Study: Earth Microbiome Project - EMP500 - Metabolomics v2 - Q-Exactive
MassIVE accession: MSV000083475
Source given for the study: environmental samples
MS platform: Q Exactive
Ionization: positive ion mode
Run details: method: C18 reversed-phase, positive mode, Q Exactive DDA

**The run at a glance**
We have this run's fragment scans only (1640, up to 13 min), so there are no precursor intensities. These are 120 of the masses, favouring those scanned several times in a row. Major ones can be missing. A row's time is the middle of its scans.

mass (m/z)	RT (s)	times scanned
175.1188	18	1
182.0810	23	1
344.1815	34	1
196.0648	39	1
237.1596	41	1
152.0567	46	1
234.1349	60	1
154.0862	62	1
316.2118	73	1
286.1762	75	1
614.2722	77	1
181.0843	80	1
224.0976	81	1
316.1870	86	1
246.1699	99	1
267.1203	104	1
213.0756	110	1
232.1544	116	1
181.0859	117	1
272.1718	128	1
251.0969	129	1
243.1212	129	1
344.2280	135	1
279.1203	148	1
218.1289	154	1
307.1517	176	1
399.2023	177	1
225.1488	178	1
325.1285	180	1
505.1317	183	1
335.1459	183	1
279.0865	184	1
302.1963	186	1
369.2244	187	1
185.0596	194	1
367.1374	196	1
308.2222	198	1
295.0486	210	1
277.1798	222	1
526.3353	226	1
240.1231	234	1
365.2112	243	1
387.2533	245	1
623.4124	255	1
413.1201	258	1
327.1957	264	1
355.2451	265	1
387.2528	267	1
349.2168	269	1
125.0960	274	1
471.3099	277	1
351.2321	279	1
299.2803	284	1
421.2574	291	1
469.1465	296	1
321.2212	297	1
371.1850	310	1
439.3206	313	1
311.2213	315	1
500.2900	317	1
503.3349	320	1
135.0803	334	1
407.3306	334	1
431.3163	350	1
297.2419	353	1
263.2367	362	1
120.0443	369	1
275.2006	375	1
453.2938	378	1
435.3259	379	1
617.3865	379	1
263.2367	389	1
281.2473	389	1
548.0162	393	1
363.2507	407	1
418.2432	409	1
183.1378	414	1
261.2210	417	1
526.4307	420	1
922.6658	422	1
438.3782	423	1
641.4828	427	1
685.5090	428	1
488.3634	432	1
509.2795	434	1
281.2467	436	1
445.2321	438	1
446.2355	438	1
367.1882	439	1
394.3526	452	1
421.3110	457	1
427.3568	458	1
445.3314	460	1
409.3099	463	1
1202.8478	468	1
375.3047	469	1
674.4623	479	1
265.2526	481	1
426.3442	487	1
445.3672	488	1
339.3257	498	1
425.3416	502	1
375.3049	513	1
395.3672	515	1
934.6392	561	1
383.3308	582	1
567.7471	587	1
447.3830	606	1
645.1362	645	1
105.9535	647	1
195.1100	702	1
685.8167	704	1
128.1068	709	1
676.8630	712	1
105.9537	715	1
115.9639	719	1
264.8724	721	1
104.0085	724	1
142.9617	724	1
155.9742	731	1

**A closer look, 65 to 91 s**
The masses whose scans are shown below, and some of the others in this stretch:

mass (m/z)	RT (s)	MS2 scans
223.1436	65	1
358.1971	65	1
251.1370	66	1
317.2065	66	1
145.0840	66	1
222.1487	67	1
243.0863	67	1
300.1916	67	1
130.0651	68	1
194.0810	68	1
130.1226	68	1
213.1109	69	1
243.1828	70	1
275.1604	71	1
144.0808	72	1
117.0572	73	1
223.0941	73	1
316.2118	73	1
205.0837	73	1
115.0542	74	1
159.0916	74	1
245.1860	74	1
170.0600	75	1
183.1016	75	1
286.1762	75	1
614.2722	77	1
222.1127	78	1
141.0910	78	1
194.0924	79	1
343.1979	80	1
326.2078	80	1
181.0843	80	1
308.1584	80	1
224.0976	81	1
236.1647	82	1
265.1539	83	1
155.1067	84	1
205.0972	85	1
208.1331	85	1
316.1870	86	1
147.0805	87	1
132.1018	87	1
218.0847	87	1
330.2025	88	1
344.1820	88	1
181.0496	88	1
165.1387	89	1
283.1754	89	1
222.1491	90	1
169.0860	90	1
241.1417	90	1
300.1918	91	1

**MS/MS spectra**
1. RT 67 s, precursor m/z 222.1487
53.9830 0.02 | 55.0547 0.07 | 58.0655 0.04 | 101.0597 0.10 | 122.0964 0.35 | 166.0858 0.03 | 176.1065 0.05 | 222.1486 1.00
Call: Assigned ions: 176.1065 C11H14NO+, 122.0964 C8H12N+, 101.0597 C5H9O2+, 55.0547 C4H7+. Composition C13H20NO2+; not identified further.

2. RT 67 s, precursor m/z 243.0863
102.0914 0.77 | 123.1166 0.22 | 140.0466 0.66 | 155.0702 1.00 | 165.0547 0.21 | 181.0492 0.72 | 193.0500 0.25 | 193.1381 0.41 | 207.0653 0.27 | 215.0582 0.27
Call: Losses from the precursor: 2 H2O to 207.0653. Assigned product ions: 207.0653 C11H11O4+, 193.0500 C10H9O4+, 181.0492 C9H9O4+, 155.0702 C8H11O3+. Tentatively 2,3-dihydroxy-1-(4-hydroxy-3,5-dimethoxyphenyl)propan-1-one, COc1cc(C(=O)C(O)CO)cc(OC)c1O or a related isomer (C11H14O6, [M+H]+). Class: Organooxygen compounds.
Possible structures for C11H14O6 [M+H]+ (probability):
- 41% 2,3-dihydroxy-1-(4-hydroxy-3,5-dimethoxyphenyl)propan-1-one, COc1cc(C(=O)C(O)CO)cc(OC)c1O
- 3% methyl 2-hydroxy-2-(4-hydroxy-3,5-dimethoxyphenyl)acetate, COC(=O)C(O)c1cc(OC)c(O)c(OC)c1
- 56% none of these

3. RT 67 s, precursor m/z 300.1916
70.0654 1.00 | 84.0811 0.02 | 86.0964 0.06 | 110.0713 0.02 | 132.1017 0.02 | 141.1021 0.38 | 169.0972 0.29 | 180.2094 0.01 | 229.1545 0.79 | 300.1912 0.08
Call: Ion C14H26N3O4+, likely [M+H]+ of C14H25N3O4; structure open.
Possible structures for C14H25N3O4 [M+H]+ (probability):
- 48% Ala-Pro-Ile, CCC(C)C(NC(=O)C1CCCN1C(=O)C(C)N)C(=O)O
- 12% Ala-Pro-Leu, CC(C)CC(NC(=O)C1CCCN1C(=O)C(C)N)C(=O)O
- 40% none of these

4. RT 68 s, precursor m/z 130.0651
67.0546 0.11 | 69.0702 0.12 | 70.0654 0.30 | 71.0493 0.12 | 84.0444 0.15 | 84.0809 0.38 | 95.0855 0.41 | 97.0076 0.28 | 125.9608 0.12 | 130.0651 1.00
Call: Ion formula probably C9H8N+. A better scan would help confirm this.

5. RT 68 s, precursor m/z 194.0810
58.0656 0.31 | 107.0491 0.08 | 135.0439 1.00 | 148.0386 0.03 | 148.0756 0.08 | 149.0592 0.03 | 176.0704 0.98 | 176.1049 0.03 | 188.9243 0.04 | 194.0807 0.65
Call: Peaks explained: 176.0704 C10H10NO2+, 148.0756 C9H10NO+, 135.0439 C8H7O2+, 58.0656 C3H8N+. Composition C10H12NO3+; not identified further.
Possible structures for C10H11NO3 [M+H]+ (probability):
- 6% N-acetyl-alpha-phenylglycine, CC(=O)NC(C(=O)O)c1ccccc1
- 5% N-[(E)-2-(2,5-dihydroxyphenyl)ethenyl]-N-methylformamide, CN(C=O)C=Cc1cc(O)ccc1O
- 89% none of these

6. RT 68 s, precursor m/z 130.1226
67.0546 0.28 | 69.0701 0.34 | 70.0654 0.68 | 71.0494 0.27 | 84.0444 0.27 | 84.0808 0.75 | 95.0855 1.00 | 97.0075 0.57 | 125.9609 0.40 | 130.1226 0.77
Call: Composition C7H16NO+; not identified further.

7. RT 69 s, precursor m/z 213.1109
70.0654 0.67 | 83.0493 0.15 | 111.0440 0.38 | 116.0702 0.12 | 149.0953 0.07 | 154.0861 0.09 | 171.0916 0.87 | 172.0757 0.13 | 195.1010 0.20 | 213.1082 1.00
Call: Losses from the precursor: H2O to 195.1010. Low-mass fragments fit 154.0861 C8H12NO2+, 111.0440 C6H7O2+, 83.0493 C5H7O+, 70.0654 C4H8N+. Often a marker: 70.0654 (proline immonium); isomers are possible.

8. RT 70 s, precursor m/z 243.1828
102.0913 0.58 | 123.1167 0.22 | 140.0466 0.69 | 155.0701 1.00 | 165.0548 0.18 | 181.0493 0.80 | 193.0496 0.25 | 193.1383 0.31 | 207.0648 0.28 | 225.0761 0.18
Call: Low-mass fragments fit 123.1167 C9H15+, 102.0913 C5H12NO+.

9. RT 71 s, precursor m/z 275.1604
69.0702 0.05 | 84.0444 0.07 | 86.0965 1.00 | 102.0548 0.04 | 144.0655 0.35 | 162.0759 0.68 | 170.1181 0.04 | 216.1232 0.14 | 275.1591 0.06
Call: Fragments: 216.1232 C10H18NO4+, 162.0759 C6H12NO4+, 144.0655 C6H10NO3+, 86.0965 C5H12N+. Ion C12H23N2O5+, likely [M+H]+ of C12H22N2O5; structure open. Class: Carboxylic acids and derivatives.
Possible structures for C12H22N2O5 [M+H]+ (probability):
- 11% COC(=O)C(CCC(=O)O)NC(=O)C(N)CC(C)C (in silico)
- 89% none of these

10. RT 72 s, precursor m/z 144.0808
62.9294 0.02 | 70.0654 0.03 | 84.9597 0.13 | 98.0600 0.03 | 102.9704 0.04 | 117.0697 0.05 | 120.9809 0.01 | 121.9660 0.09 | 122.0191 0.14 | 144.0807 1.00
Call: Losses from the precursor: HCN to 117.0697. Composition C10H10N+; not identified further. A better scan would help confirm this.

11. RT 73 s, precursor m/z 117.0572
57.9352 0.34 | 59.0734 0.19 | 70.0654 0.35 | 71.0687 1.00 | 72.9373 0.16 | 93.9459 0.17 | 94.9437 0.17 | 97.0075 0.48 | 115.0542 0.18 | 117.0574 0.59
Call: Unknown.

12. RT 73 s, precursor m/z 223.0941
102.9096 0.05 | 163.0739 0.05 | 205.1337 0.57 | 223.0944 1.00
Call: Ion formula probably C10H16NaO4+. Another ion of the same compound would help confirm this.

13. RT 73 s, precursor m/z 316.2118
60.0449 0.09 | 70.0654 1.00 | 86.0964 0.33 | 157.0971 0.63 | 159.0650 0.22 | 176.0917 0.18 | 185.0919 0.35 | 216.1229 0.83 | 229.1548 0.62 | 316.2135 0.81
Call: Fragments: 216.1229 C10H18NO4+, 70.0654 C4H8N+. Ion C16H30NO5+, likely [M+H]+ of C16H29NO5; structure open.
Possible structures for C16H29NO5 [M+H]+ (probability):
- 38% COC(=O)CCC(=O)OCCN1C(C)(C)CC(O)CC1(C)C
- 13% C=C(CC(=O)OC)OOCCN1C(C)(C)CC(O)CC1(C)C
- 4% CC1(C)CC(O)CC(C)(C)N1CCOC(=O)CCCC(=O)O (in silico)
- 45% none of these

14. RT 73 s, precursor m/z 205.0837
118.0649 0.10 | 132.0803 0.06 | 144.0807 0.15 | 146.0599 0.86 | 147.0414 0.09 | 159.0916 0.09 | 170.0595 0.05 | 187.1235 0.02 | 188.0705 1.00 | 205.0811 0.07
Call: Ion formula probably C10H14NaO3+. A better scan would help confirm this. Much of the strong signal is not assigned to this ion.

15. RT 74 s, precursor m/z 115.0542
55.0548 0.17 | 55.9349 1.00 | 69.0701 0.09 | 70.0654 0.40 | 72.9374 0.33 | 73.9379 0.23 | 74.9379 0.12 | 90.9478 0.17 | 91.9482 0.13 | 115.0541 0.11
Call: Reads as inorganic or metal-containing ion.

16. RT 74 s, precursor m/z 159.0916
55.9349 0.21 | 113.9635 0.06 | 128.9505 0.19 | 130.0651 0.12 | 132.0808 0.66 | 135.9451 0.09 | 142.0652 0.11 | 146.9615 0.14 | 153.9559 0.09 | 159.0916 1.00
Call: Composition C10H11N2+; not identified further.

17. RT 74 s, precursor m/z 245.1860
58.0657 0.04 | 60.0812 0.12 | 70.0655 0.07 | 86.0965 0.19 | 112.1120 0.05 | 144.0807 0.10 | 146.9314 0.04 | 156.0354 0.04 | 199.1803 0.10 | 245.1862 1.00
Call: Composition C12H25N2O3+; not identified further. Class: Carboxylic acids and derivatives.

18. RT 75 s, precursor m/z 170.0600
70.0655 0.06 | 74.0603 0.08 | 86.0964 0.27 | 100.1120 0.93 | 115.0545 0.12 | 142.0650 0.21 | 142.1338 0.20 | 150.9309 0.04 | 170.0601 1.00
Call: Losses from the precursor: CO to 142.0650. Assigned ions: 142.0650 C10H8N+, 115.0545 C9H7+. Ion formula probably C11H8NO+.

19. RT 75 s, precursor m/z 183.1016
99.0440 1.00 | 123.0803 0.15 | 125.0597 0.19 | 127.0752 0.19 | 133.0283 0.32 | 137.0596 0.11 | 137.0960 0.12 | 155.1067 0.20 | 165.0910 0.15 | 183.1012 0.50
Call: Peaks explained: 155.1067 C9H15O2+, 99.0440 C5H7O2+. Composition C10H15O3+; not identified further.

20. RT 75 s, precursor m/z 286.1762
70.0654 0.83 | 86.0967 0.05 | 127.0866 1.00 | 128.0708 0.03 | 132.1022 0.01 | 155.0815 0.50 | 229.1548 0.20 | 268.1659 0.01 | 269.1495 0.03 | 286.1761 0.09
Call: Ion C13H24N3O4+, likely [M+H]+ of C13H23N3O4; structure open. Class: Polypeptides.

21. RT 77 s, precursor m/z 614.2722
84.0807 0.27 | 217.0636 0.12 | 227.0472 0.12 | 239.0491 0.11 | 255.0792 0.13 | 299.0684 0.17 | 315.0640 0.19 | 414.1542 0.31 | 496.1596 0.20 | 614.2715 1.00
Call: Low-mass fragments fit 84.0807 C5H10N+. Often a marker: 84.0807 (lysine or pipecolate immonium); isomers are possible.

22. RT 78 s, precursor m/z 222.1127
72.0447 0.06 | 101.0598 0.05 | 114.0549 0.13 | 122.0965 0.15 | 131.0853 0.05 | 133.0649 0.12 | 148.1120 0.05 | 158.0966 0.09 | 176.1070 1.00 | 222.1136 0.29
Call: Ion C12H16NO3+, likely [M+H]+ of C12H15NO3; structure open.

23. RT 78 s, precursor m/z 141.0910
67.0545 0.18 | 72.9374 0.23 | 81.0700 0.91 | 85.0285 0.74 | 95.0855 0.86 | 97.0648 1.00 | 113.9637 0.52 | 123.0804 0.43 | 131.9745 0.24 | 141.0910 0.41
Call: Composition C8H13O2+; not identified further.

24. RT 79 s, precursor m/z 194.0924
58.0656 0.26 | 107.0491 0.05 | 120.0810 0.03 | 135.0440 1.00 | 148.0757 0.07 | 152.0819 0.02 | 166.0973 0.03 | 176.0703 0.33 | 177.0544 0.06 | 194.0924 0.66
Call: Ion formula probably C9H12N3O2+.

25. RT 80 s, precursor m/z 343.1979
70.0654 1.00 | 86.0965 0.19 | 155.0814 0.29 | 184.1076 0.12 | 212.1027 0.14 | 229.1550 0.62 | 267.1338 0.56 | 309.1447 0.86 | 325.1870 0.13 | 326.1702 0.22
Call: Losses from the precursor: NH3 to 326.1702, H2O to 325.1870. Tentatively Asn-Pro-Ile, CCC(C)C(NC(=O)C1CCCN1C(=O)C(N)CC(N)=O)C(=O)O or a related isomer (C15H26N4O5, [M+H]+).
Possible structures for C15H26N4O5 [M+H]+ (probability):
- 14% Asn-Pro-Ile, CCC(C)C(NC(=O)C1CCCN1C(=O)C(N)CC(N)=O)C(=O)O
- 8% Asn-Pro-Leu, CC(C)CC(NC(=O)C1CCCN1C(=O)C(N)CC(N)=O)C(=O)O
- 78% none of these

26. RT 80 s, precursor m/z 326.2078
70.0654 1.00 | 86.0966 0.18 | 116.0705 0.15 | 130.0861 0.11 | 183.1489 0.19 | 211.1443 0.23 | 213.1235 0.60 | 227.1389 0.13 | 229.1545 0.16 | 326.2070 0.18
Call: Fragment formulas: 213.1235 C10H17N2O3+, 70.0654 C4H8N+. Tentatively Ile-Pro-Pro, CCC(C)C(N)C(=O)N1CCCC1C(=O)N1CCCC1C(=O)O or a related isomer (C16H27N3O4, [M+H]+). Class: Polypeptides.

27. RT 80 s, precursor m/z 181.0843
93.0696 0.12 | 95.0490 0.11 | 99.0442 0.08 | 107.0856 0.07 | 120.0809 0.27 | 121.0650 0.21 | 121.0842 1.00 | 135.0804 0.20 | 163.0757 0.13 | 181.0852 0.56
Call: Low-mass fragments fit 135.0804 C9H11O+, 121.0650 C8H9O+, 120.0809 C8H10N+, 95.0490 C6H7O+, 93.0696 C7H9+. Often a marker: 120.0809 (phenylalanine immonium); isomers are possible.

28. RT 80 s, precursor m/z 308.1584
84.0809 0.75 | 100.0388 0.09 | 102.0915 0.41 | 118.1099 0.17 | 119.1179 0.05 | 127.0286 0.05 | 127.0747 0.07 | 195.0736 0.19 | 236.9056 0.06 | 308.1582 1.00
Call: Appears at about the same time as scan 20, and the two masses fit one molecule, C13H23N3O4, as [M+H]+ there and [M+Na]+ here. From this scan alone: Low-mass fragments fit 119.1179 C5H15N2O+, 102.0915 C5H12NO+, 100.0388 C4H6NO2+, 84.0809 C5H10N+. Often a marker: 84.0809 (lysine or pipecolate immonium); isomers are possible.

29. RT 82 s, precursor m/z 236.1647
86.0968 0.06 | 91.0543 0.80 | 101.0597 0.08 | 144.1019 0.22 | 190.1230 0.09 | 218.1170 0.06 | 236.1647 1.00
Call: Losses from the precursor: C2H6O to 190.1230. Peaks explained: 190.1230 C12H16NO+, 144.1019 C7H14NO2+, 101.0597 C5H9O2+, 91.0543 C7H7+. Ion C14H22NO2+, likely [M]+ of C14H22NO2; structure open.
Possible structures for C14H22NO2 [M]+ (probability):
- 17% C[N+](C)(CCCCC(=O)O)Cc1ccccc1 (in silico)
- 83% none of these

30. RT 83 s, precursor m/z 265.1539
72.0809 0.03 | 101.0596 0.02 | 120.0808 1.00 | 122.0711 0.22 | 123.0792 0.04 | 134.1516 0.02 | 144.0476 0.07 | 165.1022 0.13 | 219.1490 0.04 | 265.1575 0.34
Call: Likely Phenylalanylvaline, CC(C)C(NC(=O)C(N)Cc1ccccc1)C(=O)O or a close isomer (C14H20N2O3, [M+H]+).

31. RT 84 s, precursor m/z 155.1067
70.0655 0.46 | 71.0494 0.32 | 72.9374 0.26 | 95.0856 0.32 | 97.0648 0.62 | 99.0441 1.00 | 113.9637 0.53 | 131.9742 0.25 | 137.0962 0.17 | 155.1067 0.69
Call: Losses from the precursor: H2O to 137.0962, C4H8 to 99.0441, C2H4O2 to 95.0856. Low-mass fragments fit 137.0962 C9H13O+, 99.0441 C5H7O2+, 97.0648 C6H9O+, 95.0856 C7H11+, 71.0494 C4H7O+.

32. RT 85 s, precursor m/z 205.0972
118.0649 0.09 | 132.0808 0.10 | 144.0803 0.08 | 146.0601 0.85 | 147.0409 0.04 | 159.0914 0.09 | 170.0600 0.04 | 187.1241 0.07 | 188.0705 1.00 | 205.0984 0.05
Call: Level 2: Tryptophan | C11H12N2O2 | [M+H]+ | NC(Cc1c[nH]c2ccccc12)C(=O)O The spectrum does not separate it from O=C(O)CNCc1c[nH]c2ccccc12. Class: Organoheterocyclic compounds > Indoles and derivatives.

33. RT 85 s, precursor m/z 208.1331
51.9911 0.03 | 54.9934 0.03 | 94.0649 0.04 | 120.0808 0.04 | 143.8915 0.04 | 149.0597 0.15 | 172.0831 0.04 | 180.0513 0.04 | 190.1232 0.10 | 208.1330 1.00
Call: Fragment formulas: 190.1232 C12H16NO+, 149.0597 C9H9O2+, 120.0808 C8H10N+, 94.0649 C6H8N+. Composition C12H18NO2+; not identified further.

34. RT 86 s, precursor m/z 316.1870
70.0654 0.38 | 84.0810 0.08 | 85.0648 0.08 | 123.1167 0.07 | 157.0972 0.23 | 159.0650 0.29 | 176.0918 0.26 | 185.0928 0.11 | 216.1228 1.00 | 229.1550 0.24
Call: Peaks explained: 216.1228 C10H18NO4+, 159.0650 C7H11O4+, 70.0654 C4H8N+. Ion C14H26N3O5+, likely [M+H]+ of C14H25N3O5; structure open.
Possible structures for C14H25N3O5 [M+H]+ (probability):
- 18% Ser-Pro-Ile, CCC(C)C(NC(=O)C1CCCN1C(=O)C(N)CO)C(=O)O
- 6% Ser-Pro-Leu, CC(C)CC(NC(=O)C1CCCN1C(=O)C(N)CO)C(=O)O
- 76% none of these

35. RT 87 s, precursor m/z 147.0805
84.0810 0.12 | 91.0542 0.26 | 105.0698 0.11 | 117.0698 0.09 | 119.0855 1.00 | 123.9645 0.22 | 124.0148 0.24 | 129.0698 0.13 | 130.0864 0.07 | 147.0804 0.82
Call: Losses from the precursor: H2O to 129.0698, CO to 119.0855, C2H2O to 105.0698. Low-mass fragments fit 129.0698 C10H9+, 119.0855 C9H11+, 105.0698 C8H9+, 91.0542 C7H7+, 84.0810 C5H10N+. Often a marker: 91.0542 (benzyl or tropylium); isomers are possible.

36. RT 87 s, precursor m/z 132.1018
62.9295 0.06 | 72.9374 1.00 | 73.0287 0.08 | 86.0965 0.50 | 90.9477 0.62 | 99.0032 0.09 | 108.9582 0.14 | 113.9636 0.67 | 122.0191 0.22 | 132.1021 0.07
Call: Losses from the precursor: CH2O2 to 86.0965. Composition C6H14NO2+; not identified further. Much of the strong signal is not assigned to this ion.

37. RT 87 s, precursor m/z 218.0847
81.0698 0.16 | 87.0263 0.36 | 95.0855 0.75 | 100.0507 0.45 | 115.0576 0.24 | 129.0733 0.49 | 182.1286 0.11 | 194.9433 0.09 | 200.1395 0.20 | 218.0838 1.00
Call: Composition C9H16NO3S+; not identified further.

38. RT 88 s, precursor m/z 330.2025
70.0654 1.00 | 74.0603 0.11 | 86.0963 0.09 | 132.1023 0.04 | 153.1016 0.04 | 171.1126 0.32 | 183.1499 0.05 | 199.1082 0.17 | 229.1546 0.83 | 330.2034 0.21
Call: Assigned product ions: 229.1546 C11H21N2O3+, 199.1082 C9H15N2O3+, 171.1126 C8H15N2O2+, 70.0654 C4H8N+. Ion C15H28N3O5+, likely [M+H]+ of C15H27N3O5; structure open. Class: Carboxylic acids and derivatives.
Possible structures for C15H27N3O5 [M+H]+ (probability):
- 27% Thr-Pro-Ile, CCC(C)C(NC(=O)C1CCCN1C(=O)C(N)C(C)O)C(=O)O
- 15% Thr-Pro-Leu, CC(C)CC(NC(=O)C1CCCN1C(=O)C(N)C(C)O)C(=O)O
- 58% none of these

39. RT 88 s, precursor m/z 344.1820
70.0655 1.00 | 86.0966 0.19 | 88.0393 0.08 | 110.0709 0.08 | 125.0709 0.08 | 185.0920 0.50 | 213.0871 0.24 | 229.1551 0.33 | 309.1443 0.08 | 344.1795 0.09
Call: Peaks explained: 229.1551 C11H21N2O3+, 185.0920 C8H13N2O3+, 70.0655 C4H8N+. Tentatively Asp-Pro-Ile, CCC(C)C(NC(=O)C1CCCN1C(=O)C(N)CC(=O)O)C(=O)O or a related isomer (C15H25N3O6, [M+H]+).
Possible structures for C15H25N3O6 [M+H]+ (probability):
- 24% Asp-Pro-Ile, CCC(C)C(NC(=O)C1CCCN1C(=O)C(N)CC(=O)O)C(=O)O
- 16% Asp-Pro-Leu, CC(C)CC(NC(=O)C1CCCN1C(=O)C(N)CC(=O)O)C(=O)O
- 60% none of these

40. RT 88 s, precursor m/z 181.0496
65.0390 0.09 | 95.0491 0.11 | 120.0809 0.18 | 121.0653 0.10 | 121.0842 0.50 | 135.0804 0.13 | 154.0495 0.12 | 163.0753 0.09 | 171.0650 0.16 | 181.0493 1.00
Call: Losses from the precursor: C3H2O3 to 95.0491. Low-mass fragments fit 95.0491 C6H7O+, 65.0390 C5H5+.

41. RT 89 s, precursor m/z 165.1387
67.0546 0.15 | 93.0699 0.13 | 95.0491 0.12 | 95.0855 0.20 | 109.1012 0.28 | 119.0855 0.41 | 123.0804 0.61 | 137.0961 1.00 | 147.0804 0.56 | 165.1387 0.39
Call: Ion formula probably C10H17N2+. Another ion of the same compound would help confirm this. Much of the strong signal is not assigned to this ion.

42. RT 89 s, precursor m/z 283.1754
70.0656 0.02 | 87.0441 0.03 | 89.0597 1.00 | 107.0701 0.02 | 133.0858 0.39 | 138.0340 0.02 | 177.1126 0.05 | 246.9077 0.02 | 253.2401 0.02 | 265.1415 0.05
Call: Peaks explained: 177.1126 C8H17O4+, 133.0858 C6H13O3+, 89.0597 C4H9O2+. [M+H]+ of C12H26O7, probably Hexaethylene glycol, OCCOCCOCCOCCOCCOCCO. Class: Organooxygen compounds.
Possible structures for C12H26O7 [M+H]+ (probability):
- 82% Hexaethylene glycol, OCCOCCOCCOCCOCCOCCO
- 18% none of these

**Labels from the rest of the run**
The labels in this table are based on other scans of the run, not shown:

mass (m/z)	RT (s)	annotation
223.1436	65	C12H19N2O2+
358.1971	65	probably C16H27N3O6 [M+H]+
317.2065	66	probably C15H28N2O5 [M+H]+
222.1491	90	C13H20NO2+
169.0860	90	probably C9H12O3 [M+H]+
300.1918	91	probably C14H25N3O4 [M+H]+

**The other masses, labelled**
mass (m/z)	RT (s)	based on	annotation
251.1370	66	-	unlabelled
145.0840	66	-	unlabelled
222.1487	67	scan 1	C13H20NO2+
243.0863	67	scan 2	tentatively 2,3-dihydroxy-1-(4-hydroxy-3,5-dimethoxyphenyl)propan-1-one or an isomer, C11H14O6 [M+H]+
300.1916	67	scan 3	probably C14H25N3O4 [M+H]+
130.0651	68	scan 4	tentatively C9H8N+
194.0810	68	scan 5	C10H12NO3+
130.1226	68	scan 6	C7H16NO+
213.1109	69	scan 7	unlabelled
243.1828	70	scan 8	unlabelled
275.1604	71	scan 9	probably C12H22N2O5 [M+H]+
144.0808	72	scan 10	probably C10H10N+
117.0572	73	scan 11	unlabelled
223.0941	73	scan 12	tentatively C10H16NaO4+
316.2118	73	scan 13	probably C16H29NO5 [M+H]+
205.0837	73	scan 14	tentatively C10H14NaO3+ (the spectrum may be mixed)
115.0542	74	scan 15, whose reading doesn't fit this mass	unlabelled
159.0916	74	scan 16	C10H11N2+
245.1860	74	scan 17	C12H25N2O3+
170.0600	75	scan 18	tentatively C11H8NO+
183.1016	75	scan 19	C10H15O3+
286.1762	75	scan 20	probably C13H23N3O4 [M+H]+
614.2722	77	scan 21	unlabelled
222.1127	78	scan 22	probably C12H15NO3 [M+H]+
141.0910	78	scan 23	C8H13O2+
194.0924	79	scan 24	tentatively C9H12N3O2+
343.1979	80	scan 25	tentatively Asn-Pro-Ile or an isomer, C15H26N4O5 [M+H]+
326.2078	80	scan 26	tentatively Ile-Pro-Pro or an isomer, C16H27N3O4 [M+H]+
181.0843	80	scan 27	unlabelled
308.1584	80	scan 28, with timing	probably [M+Na]+ of the molecule that gives 286.1762 (C13H23N3O4)
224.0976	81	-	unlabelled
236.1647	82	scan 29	probably C14H22NO2 [M]+
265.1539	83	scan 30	likely Phenylalanylvaline or an isomer, C14H20N2O3 [M+H]+
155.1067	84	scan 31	unlabelled
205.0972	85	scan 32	putatively Tryptophan or an isomer, C11H12N2O2 [M+H]+
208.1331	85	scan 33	C12H18NO2+
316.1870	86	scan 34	probably C14H25N3O5 [M+H]+
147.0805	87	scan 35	unlabelled
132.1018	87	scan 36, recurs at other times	probably C6H14NO2+ (the spectrum may be mixed) (perhaps background, or a peak's tail)
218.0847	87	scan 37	C9H16NO3S+
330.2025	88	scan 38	probably C15H27N3O5 [M+H]+
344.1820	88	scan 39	tentatively Asp-Pro-Ile or an isomer, C15H25N3O6 [M+H]+
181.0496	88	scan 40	unlabelled
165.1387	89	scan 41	tentatively C10H17N2+ (the spectrum may be mixed)
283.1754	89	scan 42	likely Hexaethylene glycol, C12H26O7 [M+H]+, usually a lab contaminant
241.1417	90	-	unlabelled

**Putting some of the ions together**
- At 75 s, 2 masses probably come from one molecule, C13H23N3O4: 286.1762 [M+H]+ and 308.1584 [M+Na]+.